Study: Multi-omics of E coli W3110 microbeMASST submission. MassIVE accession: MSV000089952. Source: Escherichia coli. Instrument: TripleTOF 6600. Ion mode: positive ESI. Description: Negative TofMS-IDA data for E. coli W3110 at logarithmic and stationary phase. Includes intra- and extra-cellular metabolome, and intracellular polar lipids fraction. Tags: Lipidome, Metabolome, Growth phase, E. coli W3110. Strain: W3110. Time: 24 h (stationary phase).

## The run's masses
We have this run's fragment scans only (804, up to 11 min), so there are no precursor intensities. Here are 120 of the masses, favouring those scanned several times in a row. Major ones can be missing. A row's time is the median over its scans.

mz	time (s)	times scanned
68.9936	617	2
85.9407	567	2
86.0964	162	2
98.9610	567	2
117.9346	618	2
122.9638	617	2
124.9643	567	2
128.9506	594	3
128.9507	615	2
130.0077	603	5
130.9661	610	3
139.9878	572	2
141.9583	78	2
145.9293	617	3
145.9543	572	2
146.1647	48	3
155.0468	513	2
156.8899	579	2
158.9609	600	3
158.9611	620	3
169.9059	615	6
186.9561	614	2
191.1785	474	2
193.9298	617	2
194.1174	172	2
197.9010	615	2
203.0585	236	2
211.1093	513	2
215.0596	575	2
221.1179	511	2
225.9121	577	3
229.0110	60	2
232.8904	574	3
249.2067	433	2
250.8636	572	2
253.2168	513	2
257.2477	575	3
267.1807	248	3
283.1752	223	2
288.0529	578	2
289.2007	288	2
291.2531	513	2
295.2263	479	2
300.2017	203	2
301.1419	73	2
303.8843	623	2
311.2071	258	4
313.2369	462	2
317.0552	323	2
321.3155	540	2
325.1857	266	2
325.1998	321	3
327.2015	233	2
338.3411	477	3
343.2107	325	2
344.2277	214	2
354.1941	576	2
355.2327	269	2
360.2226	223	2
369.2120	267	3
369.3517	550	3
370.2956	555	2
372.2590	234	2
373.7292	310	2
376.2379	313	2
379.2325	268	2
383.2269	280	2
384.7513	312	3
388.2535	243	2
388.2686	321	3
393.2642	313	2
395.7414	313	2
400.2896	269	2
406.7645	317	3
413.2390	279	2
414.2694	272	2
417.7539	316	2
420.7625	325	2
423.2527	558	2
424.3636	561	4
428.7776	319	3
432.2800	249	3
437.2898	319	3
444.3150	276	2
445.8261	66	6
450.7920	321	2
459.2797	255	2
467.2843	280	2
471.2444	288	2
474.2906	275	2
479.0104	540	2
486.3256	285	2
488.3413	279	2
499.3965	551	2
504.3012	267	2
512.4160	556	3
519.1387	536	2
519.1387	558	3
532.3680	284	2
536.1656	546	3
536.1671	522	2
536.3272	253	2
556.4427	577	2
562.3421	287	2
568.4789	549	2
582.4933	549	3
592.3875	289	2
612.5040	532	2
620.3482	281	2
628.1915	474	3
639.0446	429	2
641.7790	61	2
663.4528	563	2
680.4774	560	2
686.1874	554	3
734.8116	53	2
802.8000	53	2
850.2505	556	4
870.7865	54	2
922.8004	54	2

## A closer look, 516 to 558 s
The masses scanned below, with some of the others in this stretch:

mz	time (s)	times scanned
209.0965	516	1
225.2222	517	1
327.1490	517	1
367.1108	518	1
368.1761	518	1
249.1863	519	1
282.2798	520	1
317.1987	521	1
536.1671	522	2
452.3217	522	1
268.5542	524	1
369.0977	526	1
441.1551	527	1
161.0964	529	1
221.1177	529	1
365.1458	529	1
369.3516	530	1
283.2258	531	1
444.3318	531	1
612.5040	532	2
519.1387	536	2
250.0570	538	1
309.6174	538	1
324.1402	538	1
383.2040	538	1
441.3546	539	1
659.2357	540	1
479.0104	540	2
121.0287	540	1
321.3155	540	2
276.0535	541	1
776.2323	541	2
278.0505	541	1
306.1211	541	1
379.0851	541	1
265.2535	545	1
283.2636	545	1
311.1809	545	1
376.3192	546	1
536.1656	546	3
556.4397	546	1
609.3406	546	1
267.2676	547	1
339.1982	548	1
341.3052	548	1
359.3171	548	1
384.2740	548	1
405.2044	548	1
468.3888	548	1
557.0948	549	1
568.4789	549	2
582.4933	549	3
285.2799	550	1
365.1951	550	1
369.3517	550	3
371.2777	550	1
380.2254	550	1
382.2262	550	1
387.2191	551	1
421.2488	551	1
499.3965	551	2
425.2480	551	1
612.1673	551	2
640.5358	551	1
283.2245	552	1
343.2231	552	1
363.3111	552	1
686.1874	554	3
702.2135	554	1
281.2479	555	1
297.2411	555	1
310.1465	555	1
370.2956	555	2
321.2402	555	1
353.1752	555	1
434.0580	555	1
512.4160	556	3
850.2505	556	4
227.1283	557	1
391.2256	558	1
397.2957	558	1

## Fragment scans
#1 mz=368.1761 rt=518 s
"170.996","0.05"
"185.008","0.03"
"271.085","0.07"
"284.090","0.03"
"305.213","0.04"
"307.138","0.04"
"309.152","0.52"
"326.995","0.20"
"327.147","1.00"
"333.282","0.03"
Formula candidates: C24H22N3O+ 0.27.

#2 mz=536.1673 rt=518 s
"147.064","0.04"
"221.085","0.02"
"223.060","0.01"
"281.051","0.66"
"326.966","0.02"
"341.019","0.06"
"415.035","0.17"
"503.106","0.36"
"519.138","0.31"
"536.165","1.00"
Reads as siloxane background ion.

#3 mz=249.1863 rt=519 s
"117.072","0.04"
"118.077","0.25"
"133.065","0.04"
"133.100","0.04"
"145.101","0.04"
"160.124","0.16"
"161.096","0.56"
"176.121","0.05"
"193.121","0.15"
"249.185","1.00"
Likely formula C16H24O2 ([M+H]+, ion C16H25O2+).
Peak formulas, by exact mass: 118.077 C9H10+•; 133.065 C9H9O+; 133.100 C10H13+; 145.101 C11H13+; 160.124 C12H16+•; 161.096 C11H13O+ (C5H12O lost); 193.121 C12H17O2+ (C4H8 lost); 249.185 C16H25O2+ precursor

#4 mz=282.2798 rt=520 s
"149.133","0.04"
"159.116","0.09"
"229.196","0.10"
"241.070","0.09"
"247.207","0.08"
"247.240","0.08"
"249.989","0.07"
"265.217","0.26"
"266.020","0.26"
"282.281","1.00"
Ion formula probably C18H36NO+.

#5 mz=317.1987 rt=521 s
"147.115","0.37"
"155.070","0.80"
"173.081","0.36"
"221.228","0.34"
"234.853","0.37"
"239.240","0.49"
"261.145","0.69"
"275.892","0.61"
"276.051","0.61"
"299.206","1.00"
No confident match or formula.

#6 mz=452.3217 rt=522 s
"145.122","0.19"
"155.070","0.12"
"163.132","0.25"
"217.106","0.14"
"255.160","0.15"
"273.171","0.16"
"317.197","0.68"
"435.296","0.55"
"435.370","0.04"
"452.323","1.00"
Composition C22H46NO8+; not identified further.
Peak formulas, by exact mass: 145.122 C8H17O2+; 155.070 C8H11O3+; 163.132 C8H19O3+; 217.106 C10H17O5+; 435.296 C22H43O8+ (NH3 lost); 452.323 C22H46NO8+ precursor

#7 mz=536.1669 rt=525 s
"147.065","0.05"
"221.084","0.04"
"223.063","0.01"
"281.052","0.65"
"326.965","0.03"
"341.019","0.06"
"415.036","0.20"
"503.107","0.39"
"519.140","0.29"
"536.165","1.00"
Reads as siloxane background ion.

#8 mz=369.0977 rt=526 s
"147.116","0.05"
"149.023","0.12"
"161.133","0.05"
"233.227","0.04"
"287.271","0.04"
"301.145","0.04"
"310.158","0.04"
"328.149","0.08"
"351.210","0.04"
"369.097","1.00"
Fragments with one fitting formula: 161.133 C12H17+.

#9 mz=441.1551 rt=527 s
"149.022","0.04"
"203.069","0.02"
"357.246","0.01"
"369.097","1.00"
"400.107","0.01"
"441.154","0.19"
Formula candidates: C24H25O8+ 0.37.

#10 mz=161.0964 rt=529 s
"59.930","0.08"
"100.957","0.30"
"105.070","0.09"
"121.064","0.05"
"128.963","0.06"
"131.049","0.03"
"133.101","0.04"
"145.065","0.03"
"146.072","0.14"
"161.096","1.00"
Composition C11H13O+; not identified further.

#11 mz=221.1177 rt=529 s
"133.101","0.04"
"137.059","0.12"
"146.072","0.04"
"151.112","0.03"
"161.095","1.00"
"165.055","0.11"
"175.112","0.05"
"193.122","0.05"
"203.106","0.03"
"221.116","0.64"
Composition C13H17O3+; not identified further.
Peak formulas, by exact mass: 137.059 C8H9O2+ (C5H8O lost); 161.095 C11H13O+ (C2H4O2 lost); 165.055 C9H9O3+ (C4H8 lost); 175.112 C12H15O+ (CH2O2 lost); 193.122 C12H17O2+ (CO lost); 221.116 C13H17O3+ precursor

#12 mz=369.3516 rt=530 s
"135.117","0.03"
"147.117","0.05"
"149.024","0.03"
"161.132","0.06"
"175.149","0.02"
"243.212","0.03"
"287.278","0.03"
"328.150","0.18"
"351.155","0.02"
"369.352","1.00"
Composition C27H45+; not identified further.

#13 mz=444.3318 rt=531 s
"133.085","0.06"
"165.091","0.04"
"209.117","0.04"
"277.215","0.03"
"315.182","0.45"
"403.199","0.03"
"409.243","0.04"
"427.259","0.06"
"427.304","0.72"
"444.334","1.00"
[M+NH4]+ of C24H42O6, probably CC(C)(C)CC(C)(C)c1ccc(OCCOCCOCCOCCOCCO)cc1.
Peak formulas, by exact mass: 165.091 C10H13O2+; 209.117 C12H17O3+; 315.182 C16H27O6+; 427.304 C24H43O6+ (NH3 lost); 444.334 C24H46NO6+ precursor
Chance of each structure for C24H42O6 [M+NH4]+: CC(C)(C)CC(C)(C)c1ccc(OCCOCCOCCOCCOCCO)cc1 (0.76); something else (0.24)

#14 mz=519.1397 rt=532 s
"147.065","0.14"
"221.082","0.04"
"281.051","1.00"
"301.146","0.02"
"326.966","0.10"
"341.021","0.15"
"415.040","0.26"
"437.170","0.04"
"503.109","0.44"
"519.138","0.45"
Reads as siloxane background ion.

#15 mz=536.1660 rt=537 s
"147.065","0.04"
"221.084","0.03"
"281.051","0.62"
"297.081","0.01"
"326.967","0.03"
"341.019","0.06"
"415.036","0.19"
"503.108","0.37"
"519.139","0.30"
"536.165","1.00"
Reads as siloxane background ion.

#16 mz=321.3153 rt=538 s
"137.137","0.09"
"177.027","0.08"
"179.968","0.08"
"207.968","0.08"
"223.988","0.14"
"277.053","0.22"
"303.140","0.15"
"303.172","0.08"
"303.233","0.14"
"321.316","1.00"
No annotation.

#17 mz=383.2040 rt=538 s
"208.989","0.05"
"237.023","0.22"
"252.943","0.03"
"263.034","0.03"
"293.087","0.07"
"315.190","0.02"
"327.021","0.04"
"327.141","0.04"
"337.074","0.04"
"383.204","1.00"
Ion formula probably C18H32NaO7+. This scan alone may not settle the call.

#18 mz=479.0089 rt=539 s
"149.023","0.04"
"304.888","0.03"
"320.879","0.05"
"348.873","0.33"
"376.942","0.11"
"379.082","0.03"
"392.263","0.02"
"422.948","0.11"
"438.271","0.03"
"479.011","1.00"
Reads as inorganic or metal-containing ion.

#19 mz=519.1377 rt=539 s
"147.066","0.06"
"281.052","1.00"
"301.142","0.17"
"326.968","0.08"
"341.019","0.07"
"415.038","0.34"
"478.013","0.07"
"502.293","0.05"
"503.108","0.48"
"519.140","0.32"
Reads as siloxane background ion.

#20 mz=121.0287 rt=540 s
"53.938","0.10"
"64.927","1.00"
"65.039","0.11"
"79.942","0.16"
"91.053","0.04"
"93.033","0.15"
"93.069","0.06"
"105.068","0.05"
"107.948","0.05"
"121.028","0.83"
Ion formula probably C7H5O2+. The call may need more than this one scan.

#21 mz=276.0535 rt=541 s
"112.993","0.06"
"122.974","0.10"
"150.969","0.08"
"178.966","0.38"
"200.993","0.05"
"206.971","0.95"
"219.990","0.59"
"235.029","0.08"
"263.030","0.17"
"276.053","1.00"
Likely iron adduct ion: FeC9H18NO5+.

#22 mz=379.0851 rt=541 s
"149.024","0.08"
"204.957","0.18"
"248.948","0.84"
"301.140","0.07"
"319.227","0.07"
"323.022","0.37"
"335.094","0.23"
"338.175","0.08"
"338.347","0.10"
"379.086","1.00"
Losses from the precursor: CO2 to 335.094, C4H8 to 323.022.

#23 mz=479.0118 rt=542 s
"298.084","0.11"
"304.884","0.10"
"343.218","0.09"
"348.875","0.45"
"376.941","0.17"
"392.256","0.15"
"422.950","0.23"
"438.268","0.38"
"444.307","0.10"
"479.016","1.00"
Reads as inorganic or metal-containing ion. This scan alone may not settle the call.

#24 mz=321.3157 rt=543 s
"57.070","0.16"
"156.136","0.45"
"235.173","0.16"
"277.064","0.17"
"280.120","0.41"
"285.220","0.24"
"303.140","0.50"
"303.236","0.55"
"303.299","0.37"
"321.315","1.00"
Fragments with one fitting formula: 57.070 C4H9+.

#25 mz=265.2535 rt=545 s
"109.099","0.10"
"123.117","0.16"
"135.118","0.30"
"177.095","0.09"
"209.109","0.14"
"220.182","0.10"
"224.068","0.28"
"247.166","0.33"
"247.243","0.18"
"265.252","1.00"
Composition C18H33O+; not identified further.

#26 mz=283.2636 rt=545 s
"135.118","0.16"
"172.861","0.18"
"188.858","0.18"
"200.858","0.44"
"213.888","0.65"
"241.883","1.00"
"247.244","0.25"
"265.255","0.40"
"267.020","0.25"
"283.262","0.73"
Ion formula probably C18H35O2+.

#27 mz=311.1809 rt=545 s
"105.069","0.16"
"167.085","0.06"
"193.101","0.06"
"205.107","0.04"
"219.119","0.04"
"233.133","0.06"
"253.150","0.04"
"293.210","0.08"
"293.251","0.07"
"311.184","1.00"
Losses from the precursor: C6H6 to 233.133. Fragments with one fitting formula: 105.069 C8H9+.

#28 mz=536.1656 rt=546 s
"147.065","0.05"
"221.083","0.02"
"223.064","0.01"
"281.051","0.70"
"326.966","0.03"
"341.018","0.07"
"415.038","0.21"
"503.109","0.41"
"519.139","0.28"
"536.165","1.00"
Reads as siloxane background ion.

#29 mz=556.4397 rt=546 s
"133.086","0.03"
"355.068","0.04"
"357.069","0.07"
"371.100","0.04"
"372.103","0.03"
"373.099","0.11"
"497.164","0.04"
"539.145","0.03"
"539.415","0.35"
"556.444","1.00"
Likely formula C28H58O9 ([M+NH4]+, ion C28H62NO9+).
Peak formulas, by exact mass: 133.086 C6H13O3+; 539.415 C28H59O9+ (NH3 lost); 556.444 C28H62NO9+ precursor
Chance of each structure for C28H58O9 [M+NH4]+: Octaethylene glycol monododecyl ether, CCCCCCCCCCCCOCCOCCOCCOCCOCCOCCOCCOCCO (0.50); CCC(C)CCCCCCCCOCCOCCOCCOCCOCCOCCOCCOCCO (in silico) (0.03); something else (0.47)

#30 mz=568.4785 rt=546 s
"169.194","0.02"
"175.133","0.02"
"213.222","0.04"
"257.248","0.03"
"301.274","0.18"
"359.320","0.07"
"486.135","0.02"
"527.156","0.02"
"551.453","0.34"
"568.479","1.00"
Losses from the precursor: NH3 to 551.453. Fragments with one fitting formula: 169.194 C12H25+.

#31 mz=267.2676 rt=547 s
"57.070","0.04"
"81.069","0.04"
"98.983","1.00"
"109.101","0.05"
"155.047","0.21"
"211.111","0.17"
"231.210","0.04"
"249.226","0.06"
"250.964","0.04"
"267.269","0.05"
Ion formula probably C18H35O+. Possibly formed in the source. Some main peaks are unassigned, so the spectrum may be mixed.

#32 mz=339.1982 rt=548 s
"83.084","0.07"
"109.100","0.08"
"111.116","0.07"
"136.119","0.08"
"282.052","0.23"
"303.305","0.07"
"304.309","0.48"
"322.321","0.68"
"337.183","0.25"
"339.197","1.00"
Losses from the precursor: C8H13NO5 to 136.119. Fragments with one fitting formula: 111.116 C8H15+.

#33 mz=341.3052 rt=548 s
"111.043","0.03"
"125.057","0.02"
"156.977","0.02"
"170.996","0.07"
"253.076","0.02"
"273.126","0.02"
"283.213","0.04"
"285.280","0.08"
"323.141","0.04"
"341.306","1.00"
Ion formula probably C21H41O3+.

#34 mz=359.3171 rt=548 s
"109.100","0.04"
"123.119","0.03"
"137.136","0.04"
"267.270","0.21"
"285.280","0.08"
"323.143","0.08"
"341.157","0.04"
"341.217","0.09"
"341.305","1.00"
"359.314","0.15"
Probably MG 18:0, C21H42O4, as [M+H]+.
Peak formulas, by exact mass: 109.100 C8H13+; 267.270 C18H35O+ (C3H8O3 lost); 285.280 C18H37O2+ (C3H6O2 lost); 341.305 C21H41O3+ (H2O lost); 359.314 C21H43O4+ precursor

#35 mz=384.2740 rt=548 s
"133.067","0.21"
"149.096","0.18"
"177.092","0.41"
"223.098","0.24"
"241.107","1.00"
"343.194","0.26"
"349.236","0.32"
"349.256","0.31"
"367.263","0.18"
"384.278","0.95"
Ion formula probably C21H38NO5+.
Peak formulas, by exact mass: 149.096 C10H13O+; 177.092 C11H13O2+; 241.107 C12H17O5+; 349.236 C21H33O4+ (H2O + NH3 lost); 384.278 C21H38NO5+ precursor

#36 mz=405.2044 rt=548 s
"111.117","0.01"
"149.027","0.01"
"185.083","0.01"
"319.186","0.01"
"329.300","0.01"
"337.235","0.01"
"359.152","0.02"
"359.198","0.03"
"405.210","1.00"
Formula candidates: C18H33N2O6S+ 0.34. Losses from the precursor: CH2O2 to 359.198. Fragments with one fitting formula: 111.117 C8H15+.

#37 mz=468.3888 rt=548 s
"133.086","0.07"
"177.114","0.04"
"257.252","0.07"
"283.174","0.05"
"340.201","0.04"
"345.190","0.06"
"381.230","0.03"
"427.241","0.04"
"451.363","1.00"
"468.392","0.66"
Ion formula probably C24H54NO7+. The call may need more than this one scan.
Peak formulas, by exact mass: 283.174 C12H27O7+; 451.363 C24H51O7+ (NH3 lost); 468.392 C24H54NO7+ precursor

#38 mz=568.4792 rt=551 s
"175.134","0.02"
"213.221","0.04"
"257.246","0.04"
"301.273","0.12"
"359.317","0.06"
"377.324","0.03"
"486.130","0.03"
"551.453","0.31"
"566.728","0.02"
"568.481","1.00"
Losses from the precursor: NH3 to 551.453.

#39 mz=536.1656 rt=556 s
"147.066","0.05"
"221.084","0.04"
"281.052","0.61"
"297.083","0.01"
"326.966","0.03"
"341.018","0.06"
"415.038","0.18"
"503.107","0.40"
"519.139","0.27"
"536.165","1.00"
Reads as siloxane background ion.

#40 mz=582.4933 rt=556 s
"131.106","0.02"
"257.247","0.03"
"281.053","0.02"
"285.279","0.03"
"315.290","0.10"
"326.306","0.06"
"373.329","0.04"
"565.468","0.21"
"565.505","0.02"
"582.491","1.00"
Losses from the precursor: NH3 to 565.468.

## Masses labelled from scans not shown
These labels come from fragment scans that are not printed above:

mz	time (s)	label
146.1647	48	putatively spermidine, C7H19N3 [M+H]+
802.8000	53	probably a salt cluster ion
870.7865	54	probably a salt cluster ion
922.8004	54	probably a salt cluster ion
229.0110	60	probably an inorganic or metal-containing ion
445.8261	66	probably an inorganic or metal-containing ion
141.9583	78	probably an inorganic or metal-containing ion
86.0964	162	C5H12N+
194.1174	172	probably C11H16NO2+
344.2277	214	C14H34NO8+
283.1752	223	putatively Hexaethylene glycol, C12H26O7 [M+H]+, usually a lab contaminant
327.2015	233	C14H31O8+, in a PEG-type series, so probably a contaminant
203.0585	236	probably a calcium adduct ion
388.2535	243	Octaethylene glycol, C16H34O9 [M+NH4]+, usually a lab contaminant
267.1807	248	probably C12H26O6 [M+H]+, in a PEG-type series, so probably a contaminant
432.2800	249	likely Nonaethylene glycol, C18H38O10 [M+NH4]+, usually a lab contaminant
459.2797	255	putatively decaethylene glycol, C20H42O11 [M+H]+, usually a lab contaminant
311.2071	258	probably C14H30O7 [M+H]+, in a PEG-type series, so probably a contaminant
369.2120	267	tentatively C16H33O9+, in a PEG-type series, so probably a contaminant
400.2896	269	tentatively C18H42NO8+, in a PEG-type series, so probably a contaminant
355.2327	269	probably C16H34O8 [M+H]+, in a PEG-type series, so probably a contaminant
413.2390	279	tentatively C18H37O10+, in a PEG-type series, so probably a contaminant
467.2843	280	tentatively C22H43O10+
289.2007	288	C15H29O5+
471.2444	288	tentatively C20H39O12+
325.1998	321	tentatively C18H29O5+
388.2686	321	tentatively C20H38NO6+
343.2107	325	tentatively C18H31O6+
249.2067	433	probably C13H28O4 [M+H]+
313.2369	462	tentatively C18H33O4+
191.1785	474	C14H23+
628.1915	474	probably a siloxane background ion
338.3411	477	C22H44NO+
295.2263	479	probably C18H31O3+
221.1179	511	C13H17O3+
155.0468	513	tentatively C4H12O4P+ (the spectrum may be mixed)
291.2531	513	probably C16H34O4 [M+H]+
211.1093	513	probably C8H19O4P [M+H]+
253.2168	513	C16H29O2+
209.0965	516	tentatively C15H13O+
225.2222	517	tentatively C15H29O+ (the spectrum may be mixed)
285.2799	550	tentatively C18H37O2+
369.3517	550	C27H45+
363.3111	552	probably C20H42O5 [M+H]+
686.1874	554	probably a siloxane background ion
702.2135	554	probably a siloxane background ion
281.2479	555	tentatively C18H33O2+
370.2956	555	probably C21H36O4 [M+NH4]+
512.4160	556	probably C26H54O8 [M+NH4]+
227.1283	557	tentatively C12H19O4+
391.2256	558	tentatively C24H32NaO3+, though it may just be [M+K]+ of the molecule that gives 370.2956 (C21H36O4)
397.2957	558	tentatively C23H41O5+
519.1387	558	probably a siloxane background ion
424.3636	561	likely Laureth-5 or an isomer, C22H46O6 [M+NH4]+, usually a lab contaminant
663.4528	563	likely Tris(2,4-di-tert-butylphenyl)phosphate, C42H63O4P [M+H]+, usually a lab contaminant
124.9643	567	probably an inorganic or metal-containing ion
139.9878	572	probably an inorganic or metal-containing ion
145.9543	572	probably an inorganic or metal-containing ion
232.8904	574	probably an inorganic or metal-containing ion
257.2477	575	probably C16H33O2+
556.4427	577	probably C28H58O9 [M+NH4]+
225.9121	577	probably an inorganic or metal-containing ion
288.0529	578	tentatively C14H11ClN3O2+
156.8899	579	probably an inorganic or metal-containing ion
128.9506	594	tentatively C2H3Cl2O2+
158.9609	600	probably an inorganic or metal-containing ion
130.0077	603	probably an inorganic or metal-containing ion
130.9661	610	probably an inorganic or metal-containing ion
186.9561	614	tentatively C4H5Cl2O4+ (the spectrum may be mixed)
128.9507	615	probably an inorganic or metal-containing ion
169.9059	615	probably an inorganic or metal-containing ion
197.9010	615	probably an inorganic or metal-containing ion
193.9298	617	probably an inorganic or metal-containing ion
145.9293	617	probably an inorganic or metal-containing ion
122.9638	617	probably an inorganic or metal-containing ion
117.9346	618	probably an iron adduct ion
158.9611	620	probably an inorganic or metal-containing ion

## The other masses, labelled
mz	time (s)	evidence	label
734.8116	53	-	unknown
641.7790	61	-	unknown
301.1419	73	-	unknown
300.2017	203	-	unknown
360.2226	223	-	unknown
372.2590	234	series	probably an ethoxylated polymer, one of a series with steps of C2H4O
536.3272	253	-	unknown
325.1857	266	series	probably an ethoxylated polymer, one of a series with steps of C2H4O
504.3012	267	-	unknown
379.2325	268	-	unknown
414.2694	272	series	probably an ethoxylated polymer, one of a series with steps of C2H4O
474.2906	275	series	probably an ethoxylated polymer, one of a series with steps of C2H4O
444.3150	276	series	probably an ethoxylated polymer, one of a series with steps of C2H4O
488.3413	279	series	probably an ethoxylated polymer, one of a series with steps of C2H4O
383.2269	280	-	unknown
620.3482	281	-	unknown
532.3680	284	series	probably an ethoxylated polymer, one of a series with steps of C2H4O
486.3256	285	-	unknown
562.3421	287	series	probably an ethoxylated polymer, one of a series with steps of C2H4O
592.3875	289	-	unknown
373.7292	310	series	probably an ethoxylated polymer, one of a series with steps of C2H4O
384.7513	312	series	probably an ethoxylated polymer, one of a series with steps of C2H4O
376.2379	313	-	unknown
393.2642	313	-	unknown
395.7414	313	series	probably an ethoxylated polymer, one of a series with steps of C2H4O
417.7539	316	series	probably an ethoxylated polymer, one of a series with steps of C2H4O
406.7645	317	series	probably an ethoxylated polymer, one of a series with steps of C2H4O
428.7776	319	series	probably an ethoxylated polymer, one of a series with steps of C2H4O
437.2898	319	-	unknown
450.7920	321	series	probably an ethoxylated polymer, one of a series with steps of C2H4O
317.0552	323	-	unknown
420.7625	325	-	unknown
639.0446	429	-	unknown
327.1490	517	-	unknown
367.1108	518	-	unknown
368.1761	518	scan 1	unknown
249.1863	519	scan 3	probably C16H24O2 [M+H]+
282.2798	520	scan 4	tentatively C18H36NO+
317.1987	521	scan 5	unknown
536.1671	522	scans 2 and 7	probably a siloxane background ion
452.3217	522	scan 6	C22H46NO8+
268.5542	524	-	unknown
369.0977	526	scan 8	unknown
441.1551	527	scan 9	unknown
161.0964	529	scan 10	probably C11H13O+
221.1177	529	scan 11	C13H17O3+
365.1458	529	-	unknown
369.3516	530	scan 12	probably C27H45+
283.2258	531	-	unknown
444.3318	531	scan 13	likely CC(C)(C)CC(C)(C)c1ccc(OCCOCCOCCOCCOCCO)cc1, C24H42O6 [M+NH4]+, usually a lab contaminant
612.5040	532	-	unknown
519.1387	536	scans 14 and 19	probably a siloxane background ion
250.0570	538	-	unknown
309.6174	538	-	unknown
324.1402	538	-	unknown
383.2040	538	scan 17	tentatively C18H32NaO7+
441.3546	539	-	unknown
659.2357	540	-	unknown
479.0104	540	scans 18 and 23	probably an inorganic or metal-containing ion
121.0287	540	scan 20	tentatively C7H5O2+
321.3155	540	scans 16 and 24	unknown
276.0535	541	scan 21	probably an iron adduct ion
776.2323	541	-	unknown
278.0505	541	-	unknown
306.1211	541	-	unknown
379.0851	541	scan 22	unknown
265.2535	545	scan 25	probably C18H33O+
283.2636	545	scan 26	tentatively C18H35O2+
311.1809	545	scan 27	unknown
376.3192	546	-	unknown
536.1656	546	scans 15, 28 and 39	probably a siloxane background ion
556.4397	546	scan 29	probably C28H58O9 [M+NH4]+
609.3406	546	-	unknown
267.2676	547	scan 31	tentatively C18H35O+ (the spectrum may be mixed)
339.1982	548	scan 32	unknown
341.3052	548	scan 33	tentatively C21H41O3+
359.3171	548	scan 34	likely MG 18:0, C21H42O4 [M+H]+
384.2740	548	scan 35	tentatively C21H38NO5+
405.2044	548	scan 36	unknown
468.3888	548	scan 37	tentatively C24H54NO7+
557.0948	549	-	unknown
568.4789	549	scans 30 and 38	unknown
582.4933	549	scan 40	unknown
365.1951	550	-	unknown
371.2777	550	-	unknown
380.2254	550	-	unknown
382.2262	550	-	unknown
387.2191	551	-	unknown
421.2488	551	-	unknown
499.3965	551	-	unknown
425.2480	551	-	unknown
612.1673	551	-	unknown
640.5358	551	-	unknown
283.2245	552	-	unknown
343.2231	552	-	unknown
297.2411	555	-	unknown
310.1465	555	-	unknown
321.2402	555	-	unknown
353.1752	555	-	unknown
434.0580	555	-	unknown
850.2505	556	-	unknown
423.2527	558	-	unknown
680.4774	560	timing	probably [M+NH4]+ of the molecule that gives 663.4528 (likely Tris(2,4-di-tert-butylphenyl)phosphate), usually a lab contaminant
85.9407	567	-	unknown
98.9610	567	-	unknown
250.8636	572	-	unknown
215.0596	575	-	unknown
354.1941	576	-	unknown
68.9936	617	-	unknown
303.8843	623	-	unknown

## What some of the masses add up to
- At 563 s, 2 masses probably come from one molecule, likely Tris(2,4-di-tert-butylphenyl)phosphate (C42H63O4P), usually a lab contaminant: 663.4528 [M+H]+ and 680.4774 [M+NH4]+.